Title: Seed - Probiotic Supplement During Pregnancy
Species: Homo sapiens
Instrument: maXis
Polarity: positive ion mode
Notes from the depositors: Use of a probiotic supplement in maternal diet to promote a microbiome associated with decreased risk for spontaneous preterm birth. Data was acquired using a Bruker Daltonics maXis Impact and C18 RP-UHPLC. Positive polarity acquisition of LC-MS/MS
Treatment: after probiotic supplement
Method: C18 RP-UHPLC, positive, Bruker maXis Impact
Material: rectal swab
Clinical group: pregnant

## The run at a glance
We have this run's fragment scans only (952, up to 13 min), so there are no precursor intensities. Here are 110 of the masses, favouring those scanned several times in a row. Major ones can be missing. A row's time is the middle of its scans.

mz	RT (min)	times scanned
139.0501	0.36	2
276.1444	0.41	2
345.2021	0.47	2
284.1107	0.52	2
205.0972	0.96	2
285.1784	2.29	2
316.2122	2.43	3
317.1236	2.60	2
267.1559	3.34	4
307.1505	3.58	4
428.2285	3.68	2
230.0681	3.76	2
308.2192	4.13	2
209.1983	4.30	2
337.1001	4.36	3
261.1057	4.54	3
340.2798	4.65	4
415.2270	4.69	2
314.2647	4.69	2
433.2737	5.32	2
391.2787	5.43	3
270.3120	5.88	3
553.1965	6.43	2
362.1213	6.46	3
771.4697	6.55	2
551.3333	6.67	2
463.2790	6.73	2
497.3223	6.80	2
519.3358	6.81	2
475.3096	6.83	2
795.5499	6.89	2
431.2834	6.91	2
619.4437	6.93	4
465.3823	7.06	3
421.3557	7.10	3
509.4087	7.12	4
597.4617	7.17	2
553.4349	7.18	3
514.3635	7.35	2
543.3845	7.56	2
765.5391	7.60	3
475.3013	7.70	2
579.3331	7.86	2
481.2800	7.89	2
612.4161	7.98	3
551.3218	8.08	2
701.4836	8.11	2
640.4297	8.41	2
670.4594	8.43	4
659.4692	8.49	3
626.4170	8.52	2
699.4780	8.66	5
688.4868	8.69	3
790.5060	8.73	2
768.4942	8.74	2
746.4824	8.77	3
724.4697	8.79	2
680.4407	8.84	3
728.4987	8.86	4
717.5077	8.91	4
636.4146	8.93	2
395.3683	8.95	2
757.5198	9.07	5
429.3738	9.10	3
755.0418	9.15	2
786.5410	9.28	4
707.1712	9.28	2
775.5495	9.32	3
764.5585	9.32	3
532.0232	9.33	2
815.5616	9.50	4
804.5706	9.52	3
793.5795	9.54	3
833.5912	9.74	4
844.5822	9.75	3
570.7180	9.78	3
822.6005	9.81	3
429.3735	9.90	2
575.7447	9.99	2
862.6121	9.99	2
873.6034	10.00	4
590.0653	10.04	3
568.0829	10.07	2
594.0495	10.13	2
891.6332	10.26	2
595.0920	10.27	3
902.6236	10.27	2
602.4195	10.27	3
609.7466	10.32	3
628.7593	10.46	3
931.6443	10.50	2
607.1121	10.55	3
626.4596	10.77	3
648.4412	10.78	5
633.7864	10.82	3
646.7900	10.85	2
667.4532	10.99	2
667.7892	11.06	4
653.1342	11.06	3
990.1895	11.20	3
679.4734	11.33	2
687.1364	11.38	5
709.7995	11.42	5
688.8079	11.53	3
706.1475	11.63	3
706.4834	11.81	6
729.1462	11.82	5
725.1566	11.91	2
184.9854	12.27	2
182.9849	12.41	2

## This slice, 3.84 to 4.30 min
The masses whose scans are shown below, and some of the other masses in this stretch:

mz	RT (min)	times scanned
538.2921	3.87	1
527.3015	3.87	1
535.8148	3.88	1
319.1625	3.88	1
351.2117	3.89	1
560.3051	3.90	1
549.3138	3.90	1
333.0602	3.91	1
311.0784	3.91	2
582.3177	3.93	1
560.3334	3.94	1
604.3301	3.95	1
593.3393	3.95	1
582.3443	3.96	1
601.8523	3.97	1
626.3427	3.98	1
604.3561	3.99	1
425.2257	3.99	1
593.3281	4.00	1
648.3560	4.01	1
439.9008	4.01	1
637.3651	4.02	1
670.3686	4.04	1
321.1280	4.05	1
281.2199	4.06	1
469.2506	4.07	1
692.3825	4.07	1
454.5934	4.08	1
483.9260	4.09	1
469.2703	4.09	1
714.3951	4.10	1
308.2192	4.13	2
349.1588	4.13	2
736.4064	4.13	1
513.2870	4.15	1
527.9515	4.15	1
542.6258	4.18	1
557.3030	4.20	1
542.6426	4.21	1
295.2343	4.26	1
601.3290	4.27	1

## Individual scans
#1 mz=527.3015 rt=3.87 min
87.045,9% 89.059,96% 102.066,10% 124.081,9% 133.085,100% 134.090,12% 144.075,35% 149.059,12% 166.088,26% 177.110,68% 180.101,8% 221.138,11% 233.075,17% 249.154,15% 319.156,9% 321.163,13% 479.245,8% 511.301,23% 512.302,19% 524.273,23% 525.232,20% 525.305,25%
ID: By mass alone: 89.059 C4H9O2+, 87.045 C4H7O2+. Commonly read as 89.059 (polyethylene glycol unit), though other structures fit.

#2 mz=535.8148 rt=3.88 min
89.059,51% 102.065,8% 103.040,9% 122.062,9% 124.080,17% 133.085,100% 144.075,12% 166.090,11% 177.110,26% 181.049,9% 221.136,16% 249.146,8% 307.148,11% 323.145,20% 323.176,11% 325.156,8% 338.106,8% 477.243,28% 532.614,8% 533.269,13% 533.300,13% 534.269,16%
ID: By mass alone: 144.075 C5H10N3O2+, 89.059 C4H9O2+. Commonly read as 89.059 (polyethylene glycol unit), though other structures fit.

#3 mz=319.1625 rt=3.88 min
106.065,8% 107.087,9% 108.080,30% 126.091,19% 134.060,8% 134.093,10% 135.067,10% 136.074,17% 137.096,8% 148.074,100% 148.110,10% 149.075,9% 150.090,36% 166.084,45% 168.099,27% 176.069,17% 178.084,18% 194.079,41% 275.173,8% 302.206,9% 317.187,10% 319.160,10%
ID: C17H23N2O4+; most likely C17H22N2O4 as [M+H]+. No structure assigned.
Annotated peaks:
  m/z 106.065 C7H8N+
  m/z 107.087 C8H11+
  m/z 108.080 C7H10N+
  m/z 126.091 C7H12NO+ (C10H11NO3 lost)
  m/z 134.060 C8H8NO+ (C9H15NO3 lost)
  m/z 135.067 C5H11O4+ (C12H12N2 lost)
  m/z 136.074 C8H10NO+ (C9H13NO3 lost)
  m/z 137.096 C9H13O+ (C8H10N2O3 lost)
  m/z 148.074 C9H10NO+ (C8H13NO3 lost)
  m/z 150.090 C9H12NO+ (C8H11NO3 lost)
  m/z 166.084 C9H12NO2+ (C8H11NO2 lost)
  m/z 275.173 C16H23N2O2+ (CO2 lost)

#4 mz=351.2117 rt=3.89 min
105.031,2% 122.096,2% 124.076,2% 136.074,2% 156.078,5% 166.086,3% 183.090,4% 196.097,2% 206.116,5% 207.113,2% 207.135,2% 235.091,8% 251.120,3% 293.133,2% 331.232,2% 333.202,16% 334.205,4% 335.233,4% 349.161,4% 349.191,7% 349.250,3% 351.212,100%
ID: Best ion formula, uncertain: C18H32NaO5+. A better scan would help confirm this.
Annotated peaks:
  m/z 105.031 C5H6NaO+
  m/z 207.135 C11H20NaO2+ (C7H12O3 lost)
  m/z 235.091 C11H16NaO4+ (C7H16O lost)
  m/z 293.133 C14H22NaO5+ (C4H10 lost)
  m/z 333.202 C18H30NaO4+ (H2O lost)
  m/z 351.212 precursor

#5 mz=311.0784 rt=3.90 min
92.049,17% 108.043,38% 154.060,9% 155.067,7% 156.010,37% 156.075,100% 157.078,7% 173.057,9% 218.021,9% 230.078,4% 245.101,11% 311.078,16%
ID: Tentatively Sulfadimethoxine, COc1cc(NS(=O)(=O)c2ccc(N)cc2)nc(OC)n1 or a related isomer (C12H14N4O4S, [M+H]+). A better scan would help confirm this.
Annotated peaks:
  m/z 92.049 C6H6N+
  m/z 108.043 C6H6NO+
  m/z 154.060 C6H8N3O2+ (C6H7NO2S lost)
  m/z 156.075 C6H10N3O2+ (C6H5NO2S lost)
  m/z 173.057 C6H9N2O4+ (C6H6N2S lost)
  m/z 245.101 C12H13N4O2+ (H2O2S lost)
  m/z 311.078 precursor
Possible structures for C12H14N4O4S [M+H]+ (probability):
  Sulfadimethoxine, COc1cc(NS(=O)(=O)c2ccc(N)cc2)nc(OC)n1, p=20%
  Sulfadoxine, COc1ncnc(NS(=O)(=O)c2ccc(N)cc2)c1OC, p=6%
  none of these, p=74%

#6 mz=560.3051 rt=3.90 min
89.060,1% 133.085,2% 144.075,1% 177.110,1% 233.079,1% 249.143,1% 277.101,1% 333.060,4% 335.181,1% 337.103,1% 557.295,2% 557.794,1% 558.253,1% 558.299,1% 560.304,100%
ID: Best ion formula, uncertain: C27H46NO11+. A better scan would help confirm this.

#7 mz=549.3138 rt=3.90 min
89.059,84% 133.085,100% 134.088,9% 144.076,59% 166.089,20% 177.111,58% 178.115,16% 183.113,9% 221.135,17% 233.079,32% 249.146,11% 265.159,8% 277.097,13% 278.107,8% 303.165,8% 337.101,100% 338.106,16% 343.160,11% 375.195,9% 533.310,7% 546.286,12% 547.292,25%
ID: Best ion formula, uncertain: C23H49O14+. A better scan would help confirm this.
Annotated peaks:
  m/z 89.059 C4H9O2+
  m/z 133.085 C6H13O3+
  m/z 177.111 C8H17O4+
  m/z 221.135 C17H17+
  m/z 233.079 C13H13O4+
  m/z 249.146 C15H21O3+
  m/z 265.159 C19H21O+
  m/z 337.101 C9H21O13+
  m/z 343.160 C13H27O10+
Possible structures for C23H48O14 [M+H]+ (probability):
  OCCOCCOCCOCCOCCOC(CO)(CO)OCCOCCOCCOCCOCCO, p=11%
  none of these, p=89%

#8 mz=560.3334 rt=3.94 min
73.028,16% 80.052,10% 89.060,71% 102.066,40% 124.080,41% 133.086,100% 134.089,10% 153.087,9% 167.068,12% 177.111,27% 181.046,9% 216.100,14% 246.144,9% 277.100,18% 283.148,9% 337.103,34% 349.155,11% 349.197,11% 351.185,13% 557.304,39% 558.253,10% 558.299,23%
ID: By mass alone: 89.060 C4H9O2+, 73.028 C3H5O2+. Commonly read as 89.060 (polyethylene glycol unit), though other structures fit.

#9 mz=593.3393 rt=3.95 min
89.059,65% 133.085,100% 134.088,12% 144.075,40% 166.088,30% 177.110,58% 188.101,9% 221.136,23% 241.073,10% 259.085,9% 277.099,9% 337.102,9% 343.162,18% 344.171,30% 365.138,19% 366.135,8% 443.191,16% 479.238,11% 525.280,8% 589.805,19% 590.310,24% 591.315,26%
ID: C33H45N4O6+; most likely C33H44N4O6 as [M+H]+. No structure assigned. Likely class: Tetrapyrroles and derivatives. A better scan would help confirm this.
Annotated peaks:
  m/z 144.075 C5H10N3O2+
  m/z 365.138 C22H21O5+
  m/z 366.135 C21H20NO5+
  m/z 443.191 C22H27N4O6+ (C11H18 lost)
Possible structures for C33H44N4O6 [M+H]+ (probability):
  CCC1=C(C)C(=O)NC1CC1=NC(=Cc2[nH]c(CC3NC(=O)C(CC)C3C)c(C)c2CCC(=O)O)C(CCC(=O)O)=C1C (in silico), p=9%
  CCC=C(C)C(Cc1[nH]c(C=C2N=C(CC3NC(=O)C(C)=C3CC)C(C)=C2CCC(=O)O)c(CCC(=O)O)c1C)NC=O, p=3%
  none of these, p=88%

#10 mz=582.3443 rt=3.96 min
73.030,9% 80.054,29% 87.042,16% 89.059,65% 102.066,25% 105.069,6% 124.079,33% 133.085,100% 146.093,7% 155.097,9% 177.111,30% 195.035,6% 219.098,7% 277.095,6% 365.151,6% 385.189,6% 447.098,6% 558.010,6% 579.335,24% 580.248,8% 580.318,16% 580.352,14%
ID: By mass alone: 89.059 C4H9O2+, 87.042 C4H7O2+, 73.030 C3H5O2+. Commonly read as 89.059 (polyethylene glycol unit), though other structures fit.

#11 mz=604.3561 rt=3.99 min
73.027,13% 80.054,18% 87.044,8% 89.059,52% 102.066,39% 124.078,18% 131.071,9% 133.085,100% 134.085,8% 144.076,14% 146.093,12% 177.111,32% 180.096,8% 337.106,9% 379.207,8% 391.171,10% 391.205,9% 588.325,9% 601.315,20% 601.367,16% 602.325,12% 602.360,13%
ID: By mass alone: 89.059 C4H9O2+, 87.044 C4H7O2+, 73.027 C3H5O2+. Commonly read as 89.059 (polyethylene glycol unit), though other structures fit.

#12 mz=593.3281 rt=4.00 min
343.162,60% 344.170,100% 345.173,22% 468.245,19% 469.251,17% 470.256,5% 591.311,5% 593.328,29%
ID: C33H45N4O6+; most likely C33H44N4O6 as [M+H]+. No structure assigned. Likely class: Tetrapyrroles and derivatives.
Annotated peaks:
  m/z 468.245 C26H34N3O5+ (C7H11NO lost)
  m/z 469.251 C30H33N2O3+
  m/z 593.328 precursor
Possible structures for C33H44N4O6 [M+H]+ (probability):
  CCC1=C(C)C(Cc2[nH]c(C=C3N=C(CC4NC(=O)C(C)C4CC)C(C)=C3CCC(=O)O)c(CCC(=O)O)c2C)NC1=O (in silico), p=16%
  none of these, p=84%

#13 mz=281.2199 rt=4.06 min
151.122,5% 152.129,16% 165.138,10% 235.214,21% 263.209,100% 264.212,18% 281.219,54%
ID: Best ion formula, uncertain: C16H29N2O2+.
Annotated peaks:
  m/z 151.122 C9H15N2+ (C7H14O2 lost)
  m/z 165.138 C10H17N2+ (C6H12O2 lost)
  m/z 263.209 C16H27N2O+ (H2O lost)
  m/z 281.219 precursor

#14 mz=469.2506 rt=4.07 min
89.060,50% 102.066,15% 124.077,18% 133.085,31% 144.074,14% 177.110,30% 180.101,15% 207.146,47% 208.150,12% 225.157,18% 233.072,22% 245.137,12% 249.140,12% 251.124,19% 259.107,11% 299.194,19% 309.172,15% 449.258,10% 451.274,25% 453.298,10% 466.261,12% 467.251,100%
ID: By mass alone: 124.077 C7H10NO+, 89.060 C4H9O2+. Commonly read as 89.060 (polyethylene glycol unit), though other structures fit.

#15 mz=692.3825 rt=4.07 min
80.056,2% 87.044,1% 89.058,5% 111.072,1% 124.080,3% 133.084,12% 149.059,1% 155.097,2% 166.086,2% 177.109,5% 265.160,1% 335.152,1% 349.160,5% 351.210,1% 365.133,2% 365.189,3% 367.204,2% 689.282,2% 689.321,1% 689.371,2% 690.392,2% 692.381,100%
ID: By mass alone: 89.058 C4H9O2+, 87.044 C4H7O2+. Commonly read as 89.058 (polyethylene glycol unit), though other structures fit.

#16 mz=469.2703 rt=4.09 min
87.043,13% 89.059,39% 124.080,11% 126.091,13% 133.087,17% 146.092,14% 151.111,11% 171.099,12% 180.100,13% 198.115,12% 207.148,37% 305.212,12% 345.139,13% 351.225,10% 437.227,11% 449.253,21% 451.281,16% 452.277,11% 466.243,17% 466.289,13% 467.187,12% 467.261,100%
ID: By mass alone: 89.059 C4H9O2+, 87.043 C4H7O2+. Commonly read as 89.059 (polyethylene glycol unit), though other structures fit.

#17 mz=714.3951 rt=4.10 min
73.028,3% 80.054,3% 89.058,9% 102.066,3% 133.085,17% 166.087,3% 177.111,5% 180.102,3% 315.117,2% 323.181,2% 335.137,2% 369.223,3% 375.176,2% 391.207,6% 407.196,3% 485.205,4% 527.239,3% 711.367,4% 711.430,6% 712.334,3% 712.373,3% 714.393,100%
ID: By mass alone: 89.058 C4H9O2+, 73.028 C3H5O2+. Commonly read as 89.058 (polyethylene glycol unit), though other structures fit.

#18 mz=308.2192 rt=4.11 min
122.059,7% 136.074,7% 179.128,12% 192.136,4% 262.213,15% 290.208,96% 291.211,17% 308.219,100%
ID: C18H30NO3+; most likely C18H29NO3 as [M+H]+. No structure assigned. A better scan would help confirm this.
Annotated peaks:
  m/z 122.059 C7H8NO+ (C11H22O2 lost)
  m/z 290.208 C18H28NO2+ (H2O lost)
  m/z 308.219 precursor

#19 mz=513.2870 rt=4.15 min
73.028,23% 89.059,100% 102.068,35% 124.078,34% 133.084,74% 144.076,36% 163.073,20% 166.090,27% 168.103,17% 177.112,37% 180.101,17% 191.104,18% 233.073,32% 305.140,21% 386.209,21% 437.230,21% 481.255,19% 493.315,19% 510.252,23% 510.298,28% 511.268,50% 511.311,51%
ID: By mass alone: 89.059 C4H9O2+, 73.028 C3H5O2+. Commonly read as 89.059 (polyethylene glycol unit), though other structures fit.

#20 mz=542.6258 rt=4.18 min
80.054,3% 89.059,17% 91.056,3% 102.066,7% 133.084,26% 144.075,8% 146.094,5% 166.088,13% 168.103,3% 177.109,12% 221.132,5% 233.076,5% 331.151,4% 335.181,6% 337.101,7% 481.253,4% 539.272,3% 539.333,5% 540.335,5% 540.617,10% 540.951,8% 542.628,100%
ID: By mass alone: 144.075 C5H10N3O2+, 89.059 C4H9O2+. Commonly read as 89.059 (polyethylene glycol unit), though other structures fit.

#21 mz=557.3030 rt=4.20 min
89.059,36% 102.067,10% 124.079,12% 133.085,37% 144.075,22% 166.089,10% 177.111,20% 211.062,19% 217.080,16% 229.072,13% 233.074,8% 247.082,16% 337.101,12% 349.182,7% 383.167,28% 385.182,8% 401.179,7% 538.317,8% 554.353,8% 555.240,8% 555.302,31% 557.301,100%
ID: By mass alone: 144.075 C5H10N3O2+, 89.059 C4H9O2+. Commonly read as 89.059 (polyethylene glycol unit), though other structures fit.

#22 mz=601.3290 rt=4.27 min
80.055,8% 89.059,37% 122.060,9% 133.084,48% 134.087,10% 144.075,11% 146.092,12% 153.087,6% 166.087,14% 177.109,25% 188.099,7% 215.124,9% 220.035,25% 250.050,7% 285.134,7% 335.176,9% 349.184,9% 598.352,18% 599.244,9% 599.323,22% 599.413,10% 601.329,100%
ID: By mass alone: 144.075 C5H10N3O2+, 89.059 C4H9O2+. Commonly read as 89.059 (polyethylene glycol unit), though other structures fit.

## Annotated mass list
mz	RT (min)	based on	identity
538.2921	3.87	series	likely an ethoxylated polymer, in a series 44.026 Da apart in neutral mass
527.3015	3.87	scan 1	not assigned
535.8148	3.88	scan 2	not assigned
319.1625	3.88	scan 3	probably C17H22N2O4 [M+H]+
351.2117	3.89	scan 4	tentatively C18H32NaO5+
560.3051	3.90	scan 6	tentatively C27H46NO11+, in a PEG-type series, so probably a contaminant
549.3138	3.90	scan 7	tentatively C23H49O14+
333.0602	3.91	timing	probably [M+Na]+ of the molecule that gives 311.0784 (tentatively Sulfadimethoxine or an isomer), often an added standard
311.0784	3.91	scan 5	tentatively Sulfadimethoxine or an isomer, C12H14N4O4S [M+H]+, often an added standard
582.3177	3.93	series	likely an ethoxylated polymer, in a series 44.026 Da apart in neutral mass
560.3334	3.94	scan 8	not assigned
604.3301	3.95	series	likely an ethoxylated polymer, in a series 44.026 Da apart in neutral mass
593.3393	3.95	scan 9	probably C33H44N4O6 [M+H]+
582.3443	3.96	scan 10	not assigned
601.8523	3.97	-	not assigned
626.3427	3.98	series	likely an ethoxylated polymer, in a series 44.026 Da apart in neutral mass
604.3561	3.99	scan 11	not assigned
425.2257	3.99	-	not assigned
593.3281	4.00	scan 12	probably C33H44N4O6 [M+H]+
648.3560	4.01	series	likely an ethoxylated polymer, in a series 44.026 Da apart in neutral mass
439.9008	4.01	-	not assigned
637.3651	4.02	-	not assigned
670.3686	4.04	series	likely an ethoxylated polymer, in a series 44.026 Da apart in neutral mass
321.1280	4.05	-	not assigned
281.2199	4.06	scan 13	tentatively C16H29N2O2+
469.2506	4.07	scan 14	not assigned
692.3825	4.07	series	likely an ethoxylated polymer, in a series 44.026 Da apart in neutral mass
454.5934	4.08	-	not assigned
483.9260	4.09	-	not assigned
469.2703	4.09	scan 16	not assigned
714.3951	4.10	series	likely an ethoxylated polymer, in a series 44.026 Da apart in neutral mass
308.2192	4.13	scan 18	probably C18H29NO3 [M+H]+
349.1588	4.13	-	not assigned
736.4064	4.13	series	likely an ethoxylated polymer, in a series 44.026 Da apart in neutral mass
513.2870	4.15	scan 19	not assigned
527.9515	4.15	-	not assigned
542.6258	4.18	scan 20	not assigned
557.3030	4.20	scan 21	not assigned
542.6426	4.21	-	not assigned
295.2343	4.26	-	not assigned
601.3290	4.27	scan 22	not assigned

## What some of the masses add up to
- At 3.91 min, 2 masses probably come from one molecule, tentatively Sulfadimethoxine or an isomer (C12H14N4O4S), often an added standard: 311.0784 [M+H]+ and 333.0602 [M+Na]+.